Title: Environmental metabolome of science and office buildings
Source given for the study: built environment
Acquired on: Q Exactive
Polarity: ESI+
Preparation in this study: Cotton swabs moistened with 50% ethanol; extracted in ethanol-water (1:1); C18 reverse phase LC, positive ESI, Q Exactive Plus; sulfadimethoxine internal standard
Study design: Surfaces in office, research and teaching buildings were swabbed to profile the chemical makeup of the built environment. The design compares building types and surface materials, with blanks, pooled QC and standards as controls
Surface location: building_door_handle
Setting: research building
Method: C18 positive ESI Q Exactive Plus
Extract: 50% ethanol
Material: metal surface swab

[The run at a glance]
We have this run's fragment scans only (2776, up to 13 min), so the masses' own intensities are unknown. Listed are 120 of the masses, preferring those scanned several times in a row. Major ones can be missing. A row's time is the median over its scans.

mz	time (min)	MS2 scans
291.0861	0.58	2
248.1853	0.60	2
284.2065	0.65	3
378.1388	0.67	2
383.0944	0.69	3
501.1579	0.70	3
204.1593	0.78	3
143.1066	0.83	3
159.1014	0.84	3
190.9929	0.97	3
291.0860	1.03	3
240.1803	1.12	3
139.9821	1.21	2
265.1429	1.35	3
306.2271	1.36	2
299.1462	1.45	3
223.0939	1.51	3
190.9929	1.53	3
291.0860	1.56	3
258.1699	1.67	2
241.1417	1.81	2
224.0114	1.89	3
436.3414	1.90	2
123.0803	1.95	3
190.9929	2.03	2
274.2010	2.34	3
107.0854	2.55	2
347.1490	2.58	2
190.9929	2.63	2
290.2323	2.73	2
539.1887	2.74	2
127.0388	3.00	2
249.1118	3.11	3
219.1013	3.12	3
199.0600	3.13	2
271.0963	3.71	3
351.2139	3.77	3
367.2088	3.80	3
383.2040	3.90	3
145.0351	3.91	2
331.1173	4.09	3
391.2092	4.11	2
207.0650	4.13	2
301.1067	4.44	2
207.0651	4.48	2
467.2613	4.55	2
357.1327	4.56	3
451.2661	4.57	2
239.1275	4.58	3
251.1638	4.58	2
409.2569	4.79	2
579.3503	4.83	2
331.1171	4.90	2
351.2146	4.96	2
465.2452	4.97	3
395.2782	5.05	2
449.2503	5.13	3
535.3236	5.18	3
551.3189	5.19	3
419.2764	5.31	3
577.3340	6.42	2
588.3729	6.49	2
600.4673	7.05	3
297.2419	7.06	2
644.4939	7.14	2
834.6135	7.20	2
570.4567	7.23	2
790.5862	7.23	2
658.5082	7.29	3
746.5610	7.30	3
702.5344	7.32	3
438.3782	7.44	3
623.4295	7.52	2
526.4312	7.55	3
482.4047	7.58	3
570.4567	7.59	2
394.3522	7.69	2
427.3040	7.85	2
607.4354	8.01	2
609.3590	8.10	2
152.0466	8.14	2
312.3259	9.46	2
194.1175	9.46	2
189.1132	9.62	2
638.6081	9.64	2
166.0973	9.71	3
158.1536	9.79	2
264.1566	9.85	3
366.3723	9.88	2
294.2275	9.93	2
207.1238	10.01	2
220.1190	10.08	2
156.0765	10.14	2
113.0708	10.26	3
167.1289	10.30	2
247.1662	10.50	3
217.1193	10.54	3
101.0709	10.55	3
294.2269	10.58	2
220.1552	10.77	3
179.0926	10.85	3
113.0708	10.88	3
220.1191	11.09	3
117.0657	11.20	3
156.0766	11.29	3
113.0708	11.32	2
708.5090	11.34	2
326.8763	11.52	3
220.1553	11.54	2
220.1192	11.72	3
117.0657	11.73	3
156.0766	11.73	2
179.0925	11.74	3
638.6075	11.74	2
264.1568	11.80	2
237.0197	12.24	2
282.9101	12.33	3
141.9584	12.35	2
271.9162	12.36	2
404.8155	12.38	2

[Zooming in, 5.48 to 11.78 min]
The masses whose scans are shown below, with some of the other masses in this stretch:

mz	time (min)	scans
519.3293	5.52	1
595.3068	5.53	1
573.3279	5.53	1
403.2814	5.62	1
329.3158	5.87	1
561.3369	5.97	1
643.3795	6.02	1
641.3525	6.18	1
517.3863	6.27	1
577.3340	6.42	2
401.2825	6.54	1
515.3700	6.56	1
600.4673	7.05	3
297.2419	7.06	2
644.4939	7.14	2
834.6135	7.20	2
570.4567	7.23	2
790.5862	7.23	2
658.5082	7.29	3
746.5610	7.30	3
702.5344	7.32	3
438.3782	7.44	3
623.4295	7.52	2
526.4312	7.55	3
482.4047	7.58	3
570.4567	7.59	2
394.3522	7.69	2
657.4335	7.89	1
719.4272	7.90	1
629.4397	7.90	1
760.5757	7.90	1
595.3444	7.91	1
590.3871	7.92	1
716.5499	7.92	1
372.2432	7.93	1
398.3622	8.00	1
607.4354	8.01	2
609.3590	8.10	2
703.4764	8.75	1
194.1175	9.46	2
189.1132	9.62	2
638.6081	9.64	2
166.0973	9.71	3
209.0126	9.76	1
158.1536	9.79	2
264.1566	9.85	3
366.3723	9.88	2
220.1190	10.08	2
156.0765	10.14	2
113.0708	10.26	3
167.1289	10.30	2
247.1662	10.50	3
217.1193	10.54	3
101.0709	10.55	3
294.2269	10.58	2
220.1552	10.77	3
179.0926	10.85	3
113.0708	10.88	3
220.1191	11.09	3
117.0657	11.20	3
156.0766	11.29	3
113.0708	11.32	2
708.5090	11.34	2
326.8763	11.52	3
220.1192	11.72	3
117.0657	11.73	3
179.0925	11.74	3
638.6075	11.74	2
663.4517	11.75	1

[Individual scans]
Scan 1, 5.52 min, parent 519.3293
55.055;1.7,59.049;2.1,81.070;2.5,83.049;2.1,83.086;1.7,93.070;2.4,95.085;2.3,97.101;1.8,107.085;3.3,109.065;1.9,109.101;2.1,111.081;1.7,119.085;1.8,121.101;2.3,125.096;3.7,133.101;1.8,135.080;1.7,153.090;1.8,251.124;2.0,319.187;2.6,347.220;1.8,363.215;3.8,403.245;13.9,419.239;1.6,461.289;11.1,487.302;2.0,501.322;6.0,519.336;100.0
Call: Precursor loses CH4O to 487.302. By mass alone: 135.080 C9H11O+, 133.101 C10H13+, 125.096 C8H13O+, 121.101 C9H13+, 119.085 C9H11+, 111.081 C7H11O+, 109.101 C8H13+, 109.065 C7H9O+, 107.085 C8H11+, 97.101 C7H13+, 95.085 C7H11+, 93.070 C7H9+, 83.086 C6H11+, 83.049 C5H7O+, 81.070 C6H9+, 59.049 C3H7O+, 55.055 C4H7+.

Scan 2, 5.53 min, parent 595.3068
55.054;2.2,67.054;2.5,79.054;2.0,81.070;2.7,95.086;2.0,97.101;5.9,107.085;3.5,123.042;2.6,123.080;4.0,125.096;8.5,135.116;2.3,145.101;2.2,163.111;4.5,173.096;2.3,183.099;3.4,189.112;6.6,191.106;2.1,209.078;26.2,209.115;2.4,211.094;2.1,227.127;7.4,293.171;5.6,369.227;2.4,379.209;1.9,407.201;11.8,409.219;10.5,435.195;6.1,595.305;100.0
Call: By mass alone: 163.111 C11H15O+, 145.101 C11H13+, 135.116 C10H15+, 125.096 C8H13O+, 123.080 C8H11O+, 107.085 C8H11+, 97.101 C7H13+, 95.086 C7H11+, 81.070 C6H9+, 79.054 C6H7+, 67.054 C5H7+, 55.054 C4H7+.

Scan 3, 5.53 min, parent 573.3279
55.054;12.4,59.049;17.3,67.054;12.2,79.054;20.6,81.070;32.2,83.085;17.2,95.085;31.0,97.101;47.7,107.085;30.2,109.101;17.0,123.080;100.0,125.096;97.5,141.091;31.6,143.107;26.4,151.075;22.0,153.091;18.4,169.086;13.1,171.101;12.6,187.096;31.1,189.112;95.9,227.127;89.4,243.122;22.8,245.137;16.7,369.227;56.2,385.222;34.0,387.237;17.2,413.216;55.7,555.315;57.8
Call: Formula candidates: C30H45N4O7+, score 0.61; C29H49O11+, score 0.39. Top candidate: [M+H]+ of C30H44N4O7. Under C30H45N4O7+: assigned product ions: 555.315 C30H43N4O6+, 387.237 C20H35O7+, 369.227 C20H33O6+, 245.137 C12H21O5+, 243.122 C12H19O5+, 227.127 C12H19O4+, 189.112 C9H17O4+, 187.096 C9H15O4+, 171.101 C9H15O3+, 169.086 C9H13O3+, 153.091 C9H13O2+, 151.075 C9H11O2+, 143.107 C8H15O2+, 141.091 C8H13O2+, 125.096 C8H13O+, 123.080 C8H11O+, 109.101 C8H13+, 107.085 C8H11+, 97.101 C7H13+, 95.085 C7H11+, 83.085 C6H11+, 81.070 C6H9+, 79.054 C6H7+, 67.054 C5H7+, 59.049 C3H7O+, 55.054 C4H7+.

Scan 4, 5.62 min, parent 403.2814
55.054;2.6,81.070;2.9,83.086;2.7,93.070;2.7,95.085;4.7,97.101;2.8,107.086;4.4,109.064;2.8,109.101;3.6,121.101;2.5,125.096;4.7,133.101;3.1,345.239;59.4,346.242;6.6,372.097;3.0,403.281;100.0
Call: C23H40NaO4+; most likely C23H40O4 as [M+Na]+. No structure assigned. Confidence 0.91.
Peaks: 55.054 = C4H7+ | 81.070 = C6H9+ | 83.086 = C6H11+ | 93.070 = C7H9+ | 95.085 = C7H11+ | 97.101 = C7H13+ | 107.086 = C8H11+ | 109.064 = C7H9O+ | 109.101 = C8H13+ | 121.101 = C9H13+ | 125.096 = C8H13O+ | 133.101 = C10H13+ | 345.239 = C20H34NaO3+ | 403.281 = precursor

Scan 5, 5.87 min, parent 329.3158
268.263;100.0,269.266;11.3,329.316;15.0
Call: C19H41N2O2+; most likely C19H40N2O2 as [M+H]+. No structure assigned. Confidence 0.91.
Chance of each structure for C19H40N2O2 [M+H]+: N,N-dimethyl-3-(tetradecanoylamino)propan-1-amine oxide, CCCCCCCCCCCCCC(=O)NCCC[N+](C)(C)[O-] (0.46) | other (0.54)
Peaks: 268.263 = C17H34NO+ | 329.316 = precursor

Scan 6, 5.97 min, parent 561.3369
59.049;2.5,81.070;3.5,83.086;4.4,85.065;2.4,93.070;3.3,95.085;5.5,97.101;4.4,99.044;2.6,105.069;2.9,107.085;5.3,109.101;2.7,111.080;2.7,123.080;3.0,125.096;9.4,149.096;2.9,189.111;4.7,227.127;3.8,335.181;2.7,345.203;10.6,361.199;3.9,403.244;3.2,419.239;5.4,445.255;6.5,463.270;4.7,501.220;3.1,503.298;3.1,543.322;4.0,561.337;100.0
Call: C30H50NaO8+; most likely C30H50O8 as [M+Na]+. No structure assigned. Confidence 0.92.
Peaks: 59.049 = C3H7O+ | 81.070 = C6H9+ | 83.086 = C6H11+ | 85.065 = C5H9O+ | 93.070 = C7H9+ | 95.085 = C7H11+ | 97.101 = C7H13+ | 99.044 = C5H7O2+ | 105.069 = C8H9+ | 107.085 = C8H11+ | 109.101 = C8H13+ | 111.080 = C7H11O+ | 123.080 = C8H11O+ | 125.096 = C8H13O+ | 149.096 = C10H13O+ | 189.111 = C9H17O4+ | 227.127 = C12H19O4+ | 345.203 = C19H30NaO4+ | 361.199 = C19H30NaO5+ | 403.244 = C22H36NaO5+ | 419.239 = C22H36NaO6+ | 445.255 = C24H38NaO6+ | 503.298 = C27H44NaO7+ | 561.337 = precursor

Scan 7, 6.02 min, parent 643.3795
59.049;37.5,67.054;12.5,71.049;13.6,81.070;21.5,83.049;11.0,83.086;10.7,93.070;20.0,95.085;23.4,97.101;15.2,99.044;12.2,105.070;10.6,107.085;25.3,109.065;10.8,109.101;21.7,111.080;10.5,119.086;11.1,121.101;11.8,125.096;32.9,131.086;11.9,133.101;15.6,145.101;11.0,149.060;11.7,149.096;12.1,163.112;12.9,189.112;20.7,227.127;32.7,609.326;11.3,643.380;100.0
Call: By mass alone: 163.112 C11H15O+, 149.096 C10H13O+, 145.101 C11H13+, 133.101 C10H13+, 131.086 C10H11+, 125.096 C8H13O+, 121.101 C9H13+, 119.086 C9H11+, 111.080 C7H11O+, 109.101 C8H13+, 109.065 C7H9O+, 107.085 C8H11+, 105.070 C8H9+, 99.044 C5H7O2+, 97.101 C7H13+, 95.085 C7H11+, 93.070 C7H9+, 83.086 C6H11+, 83.049 C5H7O+, 81.070 C6H9+, 71.049 C4H7O+, 67.054 C5H7+, 59.049 C3H7O+. Formula candidates: C32H55N2O11+, score 0.36; C30H60O12P+, score 0.14.

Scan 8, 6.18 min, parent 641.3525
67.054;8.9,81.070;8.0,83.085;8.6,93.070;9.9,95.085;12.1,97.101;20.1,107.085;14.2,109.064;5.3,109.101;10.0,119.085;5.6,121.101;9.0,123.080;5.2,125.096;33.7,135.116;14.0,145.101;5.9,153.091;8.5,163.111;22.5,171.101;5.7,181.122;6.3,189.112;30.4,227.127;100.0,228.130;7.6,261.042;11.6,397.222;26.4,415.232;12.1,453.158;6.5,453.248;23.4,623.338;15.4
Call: The ion is C33H53O12+. Confidence 0.94.
Peaks: 67.054 = C5H7+ | 81.070 = C6H9+ | 83.085 = C6H11+ | 93.070 = C7H9+ | 95.085 = C7H11+ | 97.101 = C7H13+ | 107.085 = C8H11+ | 109.064 = C7H9O+ | 109.101 = C8H13+ | 119.085 = C9H11+ | 121.101 = C9H13+ | 123.080 = C8H11O+ | 125.096 = C8H13O+ | 135.116 = C10H15+ | 145.101 = C11H13+ | 153.091 = C9H13O2+ | 163.111 = C11H15O+ | 171.101 = C9H15O3+ | 181.122 = C11H17O2+ | 189.112 = C9H17O4+ | 227.127 = C12H19O4+ | 397.222 = C21H33O7+ | 415.232 = C21H35O8+ | 453.248 = C24H37O8+

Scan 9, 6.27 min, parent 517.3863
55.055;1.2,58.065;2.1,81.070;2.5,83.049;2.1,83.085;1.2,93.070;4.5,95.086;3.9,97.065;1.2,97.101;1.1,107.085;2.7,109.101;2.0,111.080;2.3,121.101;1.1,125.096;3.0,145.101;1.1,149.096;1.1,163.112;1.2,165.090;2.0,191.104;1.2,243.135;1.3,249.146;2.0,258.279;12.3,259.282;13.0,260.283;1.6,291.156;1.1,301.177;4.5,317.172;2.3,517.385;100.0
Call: By mass alone: 163.112 C11H15O+, 149.096 C10H13O+, 145.101 C11H13+, 125.096 C8H13O+, 121.101 C9H13+, 111.080 C7H11O+, 109.101 C8H13+, 107.085 C8H11+, 97.101 C7H13+, 97.065 C6H9O+, 95.086 C7H11+, 93.070 C7H9+, 83.085 C6H11+, 83.049 C5H7O+, 81.070 C6H9+, 58.065 C3H8N+, 55.055 C4H7+.

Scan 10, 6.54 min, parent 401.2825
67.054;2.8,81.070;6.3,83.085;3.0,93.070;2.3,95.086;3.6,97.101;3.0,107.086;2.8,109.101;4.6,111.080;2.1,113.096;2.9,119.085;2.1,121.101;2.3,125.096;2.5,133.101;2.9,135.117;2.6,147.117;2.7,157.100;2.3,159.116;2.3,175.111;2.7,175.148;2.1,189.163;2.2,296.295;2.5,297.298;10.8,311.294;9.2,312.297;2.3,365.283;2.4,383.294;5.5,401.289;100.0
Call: By mass alone: 159.116 C12H15+, 147.117 C11H15+, 135.117 C10H15+, 133.101 C10H13+, 125.096 C8H13O+, 121.101 C9H13+, 119.085 C9H11+, 113.096 C7H13O+, 111.080 C7H11O+, 109.101 C8H13+, 107.086 C8H11+, 97.101 C7H13+, 95.086 C7H11+, 93.070 C7H9+, 83.085 C6H11+, 81.070 C6H9+, 67.054 C5H7+.

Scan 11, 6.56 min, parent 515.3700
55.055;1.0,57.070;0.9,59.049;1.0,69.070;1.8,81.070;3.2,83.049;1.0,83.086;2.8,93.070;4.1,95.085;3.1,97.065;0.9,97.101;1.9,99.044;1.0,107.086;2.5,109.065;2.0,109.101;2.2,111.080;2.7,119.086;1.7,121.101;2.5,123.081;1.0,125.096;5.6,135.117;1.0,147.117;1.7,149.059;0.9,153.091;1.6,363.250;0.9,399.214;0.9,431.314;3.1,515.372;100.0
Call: By mass alone: 147.117 C11H15+, 135.117 C10H15+, 125.096 C8H13O+, 123.081 C8H11O+, 121.101 C9H13+, 119.086 C9H11+, 111.080 C7H11O+, 109.101 C8H13+, 109.065 C7H9O+, 107.086 C8H11+, 99.044 C5H7O2+, 97.101 C7H13+, 97.065 C6H9O+, 95.085 C7H11+, 93.070 C7H9+, 83.086 C6H11+, 83.049 C5H7O+, 81.070 C6H9+, 69.070 C5H9+, 59.049 C3H7O+, 57.070 C4H9+, 55.055 C4H7+. Formula candidates: C30H52NaO5+, score 0.15.

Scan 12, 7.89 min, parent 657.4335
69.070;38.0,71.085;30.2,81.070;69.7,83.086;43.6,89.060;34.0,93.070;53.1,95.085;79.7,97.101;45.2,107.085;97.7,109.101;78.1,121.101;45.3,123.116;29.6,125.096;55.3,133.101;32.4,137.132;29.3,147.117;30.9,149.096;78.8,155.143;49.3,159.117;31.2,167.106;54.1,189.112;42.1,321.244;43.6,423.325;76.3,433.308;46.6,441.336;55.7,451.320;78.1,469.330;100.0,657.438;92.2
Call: Formula candidates: C39H61O8+, score 0.66. Top candidate: [M+H]+ of C39H60O8. Under C39H61O8+: peaks explained: 469.330 C30H45O4+, 451.320 C30H43O3+, 441.336 C29H45O3+, 423.325 C29H43O2+, 189.112 C9H17O4+, 167.106 C10H15O2+, 159.117 C12H15+, 155.143 C10H19O+, 149.096 C10H13O+, 147.117 C11H15+, 137.132 C10H17+, 133.101 C10H13+, 125.096 C8H13O+, 123.116 C9H15+, 121.101 C9H13+, 109.101 C8H13+, 107.085 C8H11+, 97.101 C7H13+, 95.085 C7H11+, 93.070 C7H9+, 83.086 C6H11+, 81.070 C6H9+, 71.085 C5H11+, 69.070 C5H9+.

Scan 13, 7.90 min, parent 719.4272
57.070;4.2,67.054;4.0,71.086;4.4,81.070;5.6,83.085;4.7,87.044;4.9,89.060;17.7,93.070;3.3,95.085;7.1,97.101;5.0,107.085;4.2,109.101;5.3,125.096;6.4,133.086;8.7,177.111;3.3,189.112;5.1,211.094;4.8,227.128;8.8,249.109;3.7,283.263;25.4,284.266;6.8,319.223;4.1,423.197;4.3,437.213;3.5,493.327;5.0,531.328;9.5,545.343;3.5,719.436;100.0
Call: By mass alone: 133.086 C6H13O3+, 125.096 C8H13O+, 109.101 C8H13+, 107.085 C8H11+, 97.101 C7H13+, 95.085 C7H11+, 93.070 C7H9+, 89.060 C4H9O2+, 87.044 C4H7O2+, 83.085 C6H11+, 81.070 C6H9+, 71.086 C5H11+, 67.054 C5H7+, 57.070 C4H9+.

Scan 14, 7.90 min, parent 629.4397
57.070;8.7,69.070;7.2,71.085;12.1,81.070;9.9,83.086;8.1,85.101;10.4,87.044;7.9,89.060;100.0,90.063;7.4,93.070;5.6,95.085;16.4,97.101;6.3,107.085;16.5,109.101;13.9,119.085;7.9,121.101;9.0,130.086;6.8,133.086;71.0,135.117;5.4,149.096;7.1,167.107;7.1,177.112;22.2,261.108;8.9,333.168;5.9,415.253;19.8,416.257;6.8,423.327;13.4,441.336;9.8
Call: By mass alone: 167.107 C10H15O2+, 149.096 C10H13O+, 135.117 C10H15+, 133.086 C6H13O3+, 130.086 C6H12NO2+, 121.101 C9H13+, 119.085 C9H11+, 109.101 C8H13+, 107.085 C8H11+, 97.101 C7H13+, 95.085 C7H11+, 93.070 C7H9+, 89.060 C4H9O2+, 87.044 C4H7O2+, 85.101 C6H13+, 83.086 C6H11+, 81.070 C6H9+, 71.085 C5H11+, 69.070 C5H9+, 57.070 C4H9+.

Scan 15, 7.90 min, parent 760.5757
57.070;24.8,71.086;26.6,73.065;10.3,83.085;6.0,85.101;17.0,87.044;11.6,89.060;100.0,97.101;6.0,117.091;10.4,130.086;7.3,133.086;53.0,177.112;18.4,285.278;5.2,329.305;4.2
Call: [M+NH4]+ of C38H78O13; a weak lead is CCCCCCCCCCCCCCOCCOCCOCCOCCOCCOCCOCCOCCOCCOCCOCCOCCO or something close to it. Confidence 0.52.
Peaks: 57.070 = C4H9+ | 71.086 = C5H11+ | 73.065 = C4H9O+ | 83.085 = C6H11+ | 85.101 = C6H13+ | 87.044 = C4H7O2+ | 89.060 = C4H9O2+ | 97.101 = C7H13+ | 117.091 = C6H13O2+ | 133.086 = C6H13O3+ | 177.112 = C8H17O4+ | 285.278 = C18H37O2+ | 329.305 = C20H41O3+

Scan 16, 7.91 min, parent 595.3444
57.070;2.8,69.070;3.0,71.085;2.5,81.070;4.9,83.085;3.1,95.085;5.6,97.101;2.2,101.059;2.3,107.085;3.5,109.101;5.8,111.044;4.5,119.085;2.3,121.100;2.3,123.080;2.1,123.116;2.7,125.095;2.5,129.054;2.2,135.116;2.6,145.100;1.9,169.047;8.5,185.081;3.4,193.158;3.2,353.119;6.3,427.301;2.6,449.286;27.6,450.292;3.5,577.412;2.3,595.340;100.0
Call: Precursor loses C6H10O4 to 449.286. By mass alone: 123.080 C8H11O+, 119.085 C9H11+, 111.044 C6H7O2+, 109.101 C8H13+, 107.085 C8H11+, 101.059 C5H9O2+, 97.101 C7H13+, 95.085 C7H11+, 83.085 C6H11+, 81.070 C6H9+, 71.085 C5H11+, 69.070 C5H9+, 57.070 C4H9+.

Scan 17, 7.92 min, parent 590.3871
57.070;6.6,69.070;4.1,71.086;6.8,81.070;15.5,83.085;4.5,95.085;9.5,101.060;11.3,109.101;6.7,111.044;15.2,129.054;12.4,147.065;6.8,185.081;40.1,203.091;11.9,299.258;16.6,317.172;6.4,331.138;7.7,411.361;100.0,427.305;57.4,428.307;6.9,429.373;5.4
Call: Tentative composition C30H56NO10+.
Peaks: 57.070 = C4H9+ | 69.070 = C5H9+ | 71.086 = C5H11+ | 81.070 = C6H9+ | 83.085 = C6H11+ | 95.085 = C7H11+ | 101.060 = C5H9O2+ | 109.101 = C8H13+ | 111.044 = C6H7O2+ | 129.054 = C6H9O3+ | 147.065 = C6H11O4+ | 185.081 = C9H13O4+ | 203.091 = C9H15O5+ | 299.258 = C18H35O3+ | 331.138 = C15H23O8+ | 411.361 = C29H47O+ | 427.305 = C24H43O6+ | 429.373 = C29H49O2+

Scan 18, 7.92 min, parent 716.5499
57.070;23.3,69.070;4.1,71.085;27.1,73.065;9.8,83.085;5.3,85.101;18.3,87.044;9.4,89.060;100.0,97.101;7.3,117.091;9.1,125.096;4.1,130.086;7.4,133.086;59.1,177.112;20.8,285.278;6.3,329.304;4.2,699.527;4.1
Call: [M+NH4]+ of C36H74O12; a weak lead is CCCCCCCCCCCCCCOCCOCCOCCOCCOCCOCCOCCOCCOCCOCCOCCO or something close to it. Confidence 0.55.
Peaks: 57.070 = C4H9+ | 69.070 = C5H9+ | 71.085 = C5H11+ | 73.065 = C4H9O+ | 83.085 = C6H11+ | 85.101 = C6H13+ | 87.044 = C4H7O2+ | 89.060 = C4H9O2+ | 97.101 = C7H13+ | 117.091 = C6H13O2+ | 125.096 = C8H13O+ | 133.086 = C6H13O3+ | 177.112 = C8H17O4+ | 285.278 = C18H37O2+ | 329.304 = C20H41O3+

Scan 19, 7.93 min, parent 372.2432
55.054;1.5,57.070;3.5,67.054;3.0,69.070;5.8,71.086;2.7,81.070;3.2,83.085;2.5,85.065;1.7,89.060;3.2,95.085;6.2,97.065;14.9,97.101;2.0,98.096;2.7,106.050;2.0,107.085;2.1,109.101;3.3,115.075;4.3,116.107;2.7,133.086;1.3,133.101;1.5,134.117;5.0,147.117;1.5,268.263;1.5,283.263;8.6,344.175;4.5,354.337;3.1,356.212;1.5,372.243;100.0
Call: By mass alone: 147.117 C11H15+, 134.117 C6H16NO2+, 133.101 C10H13+, 133.086 C6H13O3+, 116.107 C6H14NO+, 115.075 C6H11O2+, 109.101 C8H13+, 107.085 C8H11+, 106.050 C3H8NO3+, 98.096 C6H12N+, 97.101 C7H13+, 97.065 C6H9O+, 95.085 C7H11+, 89.060 C4H9O2+, 85.065 C5H9O+, 83.085 C6H11+, 81.070 C6H9+, 71.086 C5H11+, 69.070 C5H9+, 67.054 C5H7+, 57.070 C4H9+, 55.054 C4H7+.

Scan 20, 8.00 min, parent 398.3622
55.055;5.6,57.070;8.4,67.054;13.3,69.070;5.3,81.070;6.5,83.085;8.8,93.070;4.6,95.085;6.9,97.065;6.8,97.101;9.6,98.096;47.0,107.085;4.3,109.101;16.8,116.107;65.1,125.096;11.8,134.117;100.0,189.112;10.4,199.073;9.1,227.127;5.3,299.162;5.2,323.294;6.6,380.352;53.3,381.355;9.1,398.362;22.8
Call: A weak lead: FA 18:1 amide of diisopropanolamine, C24H47NO3, [M+H]+. Confidence 0.62.
Peaks: 55.055 = C4H7+ | 57.070 = C4H9+ | 67.054 = C5H7+ | 69.070 = C5H9+ | 81.070 = C6H9+ | 83.085 = C6H11+ | 93.070 = C7H9+ | 95.085 = C7H11+ | 97.065 = C6H9O+ | 97.101 = C7H13+ | 98.096 = C6H12N+ | 107.085 = C8H11+ | 109.101 = C8H13+ | 116.107 = C6H14NO+ | 125.096 = C8H13O+ | 134.117 = C6H16NO2+ | 323.294 = C21H39O2+ | 380.352 = C24H46NO2+ | 398.362 = precursor

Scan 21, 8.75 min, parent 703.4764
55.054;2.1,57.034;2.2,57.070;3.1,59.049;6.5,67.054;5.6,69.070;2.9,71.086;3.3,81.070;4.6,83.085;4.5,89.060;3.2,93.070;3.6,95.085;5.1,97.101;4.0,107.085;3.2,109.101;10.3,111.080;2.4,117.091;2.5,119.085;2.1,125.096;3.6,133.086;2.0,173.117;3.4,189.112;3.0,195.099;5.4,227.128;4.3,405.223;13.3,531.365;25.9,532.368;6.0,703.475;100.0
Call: By mass alone: 173.117 C9H17O3+, 133.086 C6H13O3+, 125.096 C8H13O+, 119.085 C9H11+, 117.091 C6H13O2+, 111.080 C7H11O+, 109.101 C8H13+, 107.085 C8H11+, 97.101 C7H13+, 95.085 C7H11+, 93.070 C7H9+, 89.060 C4H9O2+, 83.085 C6H11+, 81.070 C6H9+, 71.086 C5H11+, 69.070 C5H9+, 67.054 C5H7+, 59.049 C3H7O+, 57.070 C4H9+, 57.034 C3H5O+, 55.054 C4H7+.

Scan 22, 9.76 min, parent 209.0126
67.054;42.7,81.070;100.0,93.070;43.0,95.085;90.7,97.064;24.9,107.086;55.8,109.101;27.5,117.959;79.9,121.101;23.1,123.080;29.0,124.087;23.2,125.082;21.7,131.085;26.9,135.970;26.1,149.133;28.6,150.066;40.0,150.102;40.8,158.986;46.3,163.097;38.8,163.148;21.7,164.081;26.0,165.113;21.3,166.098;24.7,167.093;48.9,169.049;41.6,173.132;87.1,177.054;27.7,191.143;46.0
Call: By mass alone: 67.054 C5H7+.

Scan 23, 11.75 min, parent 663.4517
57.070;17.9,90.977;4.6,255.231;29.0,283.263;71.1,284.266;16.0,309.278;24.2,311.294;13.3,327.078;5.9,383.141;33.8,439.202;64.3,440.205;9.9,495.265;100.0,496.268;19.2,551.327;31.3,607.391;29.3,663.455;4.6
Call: [M+H]+ of C42H63O4P; a weak lead is Tris(2,4-di-tert-butylphenyl)phosphate, CC(C)(C)c1ccc(OP(=O)(Oc2ccc(C(C)(C)C)cc2C(C)(C)C)Oc2ccc(C(C)(C)C)cc2C(C)(C)C)c(C(C)(C)C)c1 or something close to it. Confidence 0.63.
Chance of each structure for C42H63O4P [M+H]+: Tris(2,4-di-tert-butylphenyl)phosphate, CC(C)(C)c1ccc(OP(=O)(Oc2ccc(C(C)(C)C)cc2C(C)(C)C)Oc2ccc(C(C)(C)C)cc2C(C)(C)C)c(C(C)(C)C)c1 (0.20) | tris(3,5-ditert-butylphenyl) phosphate, CC(C)(C)c1cc(OP(=O)(Oc2cc(C(C)(C)C)cc(C(C)(C)C)c2)Oc2cc(C(C)(C)C)cc(C(C)(C)C)c2)cc(C(C)(C)C)c1 (0.04) | other (0.76)
Peaks: 57.070 = C4H9+ | 327.078 = C18H16O4P+ | 383.141 = C22H24O4P+ | 439.202 = C26H32O4P+ | 495.265 = C30H40O4P+ | 551.327 = C34H48O4P+ | 607.391 = C38H56O4P+ | 663.455 = precursor

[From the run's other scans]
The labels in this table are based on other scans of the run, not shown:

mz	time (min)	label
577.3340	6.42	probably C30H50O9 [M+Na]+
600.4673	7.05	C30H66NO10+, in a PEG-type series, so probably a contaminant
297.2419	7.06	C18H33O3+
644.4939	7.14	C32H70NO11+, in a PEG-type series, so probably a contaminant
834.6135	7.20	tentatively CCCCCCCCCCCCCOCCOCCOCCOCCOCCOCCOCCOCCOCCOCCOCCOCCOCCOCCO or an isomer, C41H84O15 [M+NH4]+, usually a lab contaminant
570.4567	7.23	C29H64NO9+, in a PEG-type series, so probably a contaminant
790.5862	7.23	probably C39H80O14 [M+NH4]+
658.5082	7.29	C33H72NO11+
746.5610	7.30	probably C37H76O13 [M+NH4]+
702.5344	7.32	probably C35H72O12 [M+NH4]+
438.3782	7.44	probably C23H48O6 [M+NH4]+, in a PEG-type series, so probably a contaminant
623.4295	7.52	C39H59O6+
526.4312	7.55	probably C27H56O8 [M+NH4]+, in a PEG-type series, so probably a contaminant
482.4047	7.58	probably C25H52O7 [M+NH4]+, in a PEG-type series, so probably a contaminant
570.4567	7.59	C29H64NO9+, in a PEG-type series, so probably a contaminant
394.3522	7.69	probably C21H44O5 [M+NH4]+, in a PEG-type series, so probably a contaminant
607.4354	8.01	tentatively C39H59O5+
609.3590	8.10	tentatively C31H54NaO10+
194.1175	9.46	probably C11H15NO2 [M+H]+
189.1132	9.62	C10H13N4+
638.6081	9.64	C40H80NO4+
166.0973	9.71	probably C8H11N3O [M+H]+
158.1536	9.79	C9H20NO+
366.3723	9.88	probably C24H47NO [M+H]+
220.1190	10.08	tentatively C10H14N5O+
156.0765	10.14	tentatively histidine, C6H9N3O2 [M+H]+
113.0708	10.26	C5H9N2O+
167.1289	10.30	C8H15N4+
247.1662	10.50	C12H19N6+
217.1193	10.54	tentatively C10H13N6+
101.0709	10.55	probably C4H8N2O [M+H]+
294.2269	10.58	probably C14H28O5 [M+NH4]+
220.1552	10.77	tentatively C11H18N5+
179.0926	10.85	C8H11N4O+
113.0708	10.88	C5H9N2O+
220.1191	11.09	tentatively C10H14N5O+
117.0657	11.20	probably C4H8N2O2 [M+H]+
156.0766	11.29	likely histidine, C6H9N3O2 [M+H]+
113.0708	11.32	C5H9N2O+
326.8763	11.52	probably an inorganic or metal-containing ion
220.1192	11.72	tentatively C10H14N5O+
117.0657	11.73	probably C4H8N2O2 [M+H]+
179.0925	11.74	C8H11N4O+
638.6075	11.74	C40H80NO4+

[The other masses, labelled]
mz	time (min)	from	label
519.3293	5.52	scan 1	unknown
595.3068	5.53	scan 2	unknown
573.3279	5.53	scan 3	unknown
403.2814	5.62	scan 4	probably C23H40O4 [M+Na]+
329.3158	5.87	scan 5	probably C19H40N2O2 [M+H]+
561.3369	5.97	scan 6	probably C30H50O8 [M+Na]+
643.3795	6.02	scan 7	unknown
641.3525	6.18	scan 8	C33H53O12+
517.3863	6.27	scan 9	unknown
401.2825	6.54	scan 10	unknown
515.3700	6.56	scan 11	unknown
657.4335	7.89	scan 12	unknown
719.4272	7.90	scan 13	unknown
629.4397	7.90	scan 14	unknown
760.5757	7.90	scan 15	tentatively CCCCCCCCCCCCCCOCCOCCOCCOCCOCCOCCOCCOCCOCCOCCOCCOCCO or an isomer, C38H78O13 [M+NH4]+, usually a lab contaminant
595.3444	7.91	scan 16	unknown
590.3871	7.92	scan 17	tentatively C30H56NO10+
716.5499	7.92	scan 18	tentatively CCCCCCCCCCCCCCOCCOCCOCCOCCOCCOCCOCCOCCOCCOCCOCCO or an isomer, C36H74O12 [M+NH4]+, usually a lab contaminant
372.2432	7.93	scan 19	unknown
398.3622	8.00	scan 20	tentatively FA 18:1 amide of diisopropanolamine, C24H47NO3 [M+H]+, usually a lab contaminant
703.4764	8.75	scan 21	unknown
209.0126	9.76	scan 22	unknown
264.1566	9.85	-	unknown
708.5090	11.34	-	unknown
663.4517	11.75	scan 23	tentatively Tris(2,4-di-tert-butylphenyl)phosphate or an isomer, C42H63O4P [M+H]+, usually a lab contaminant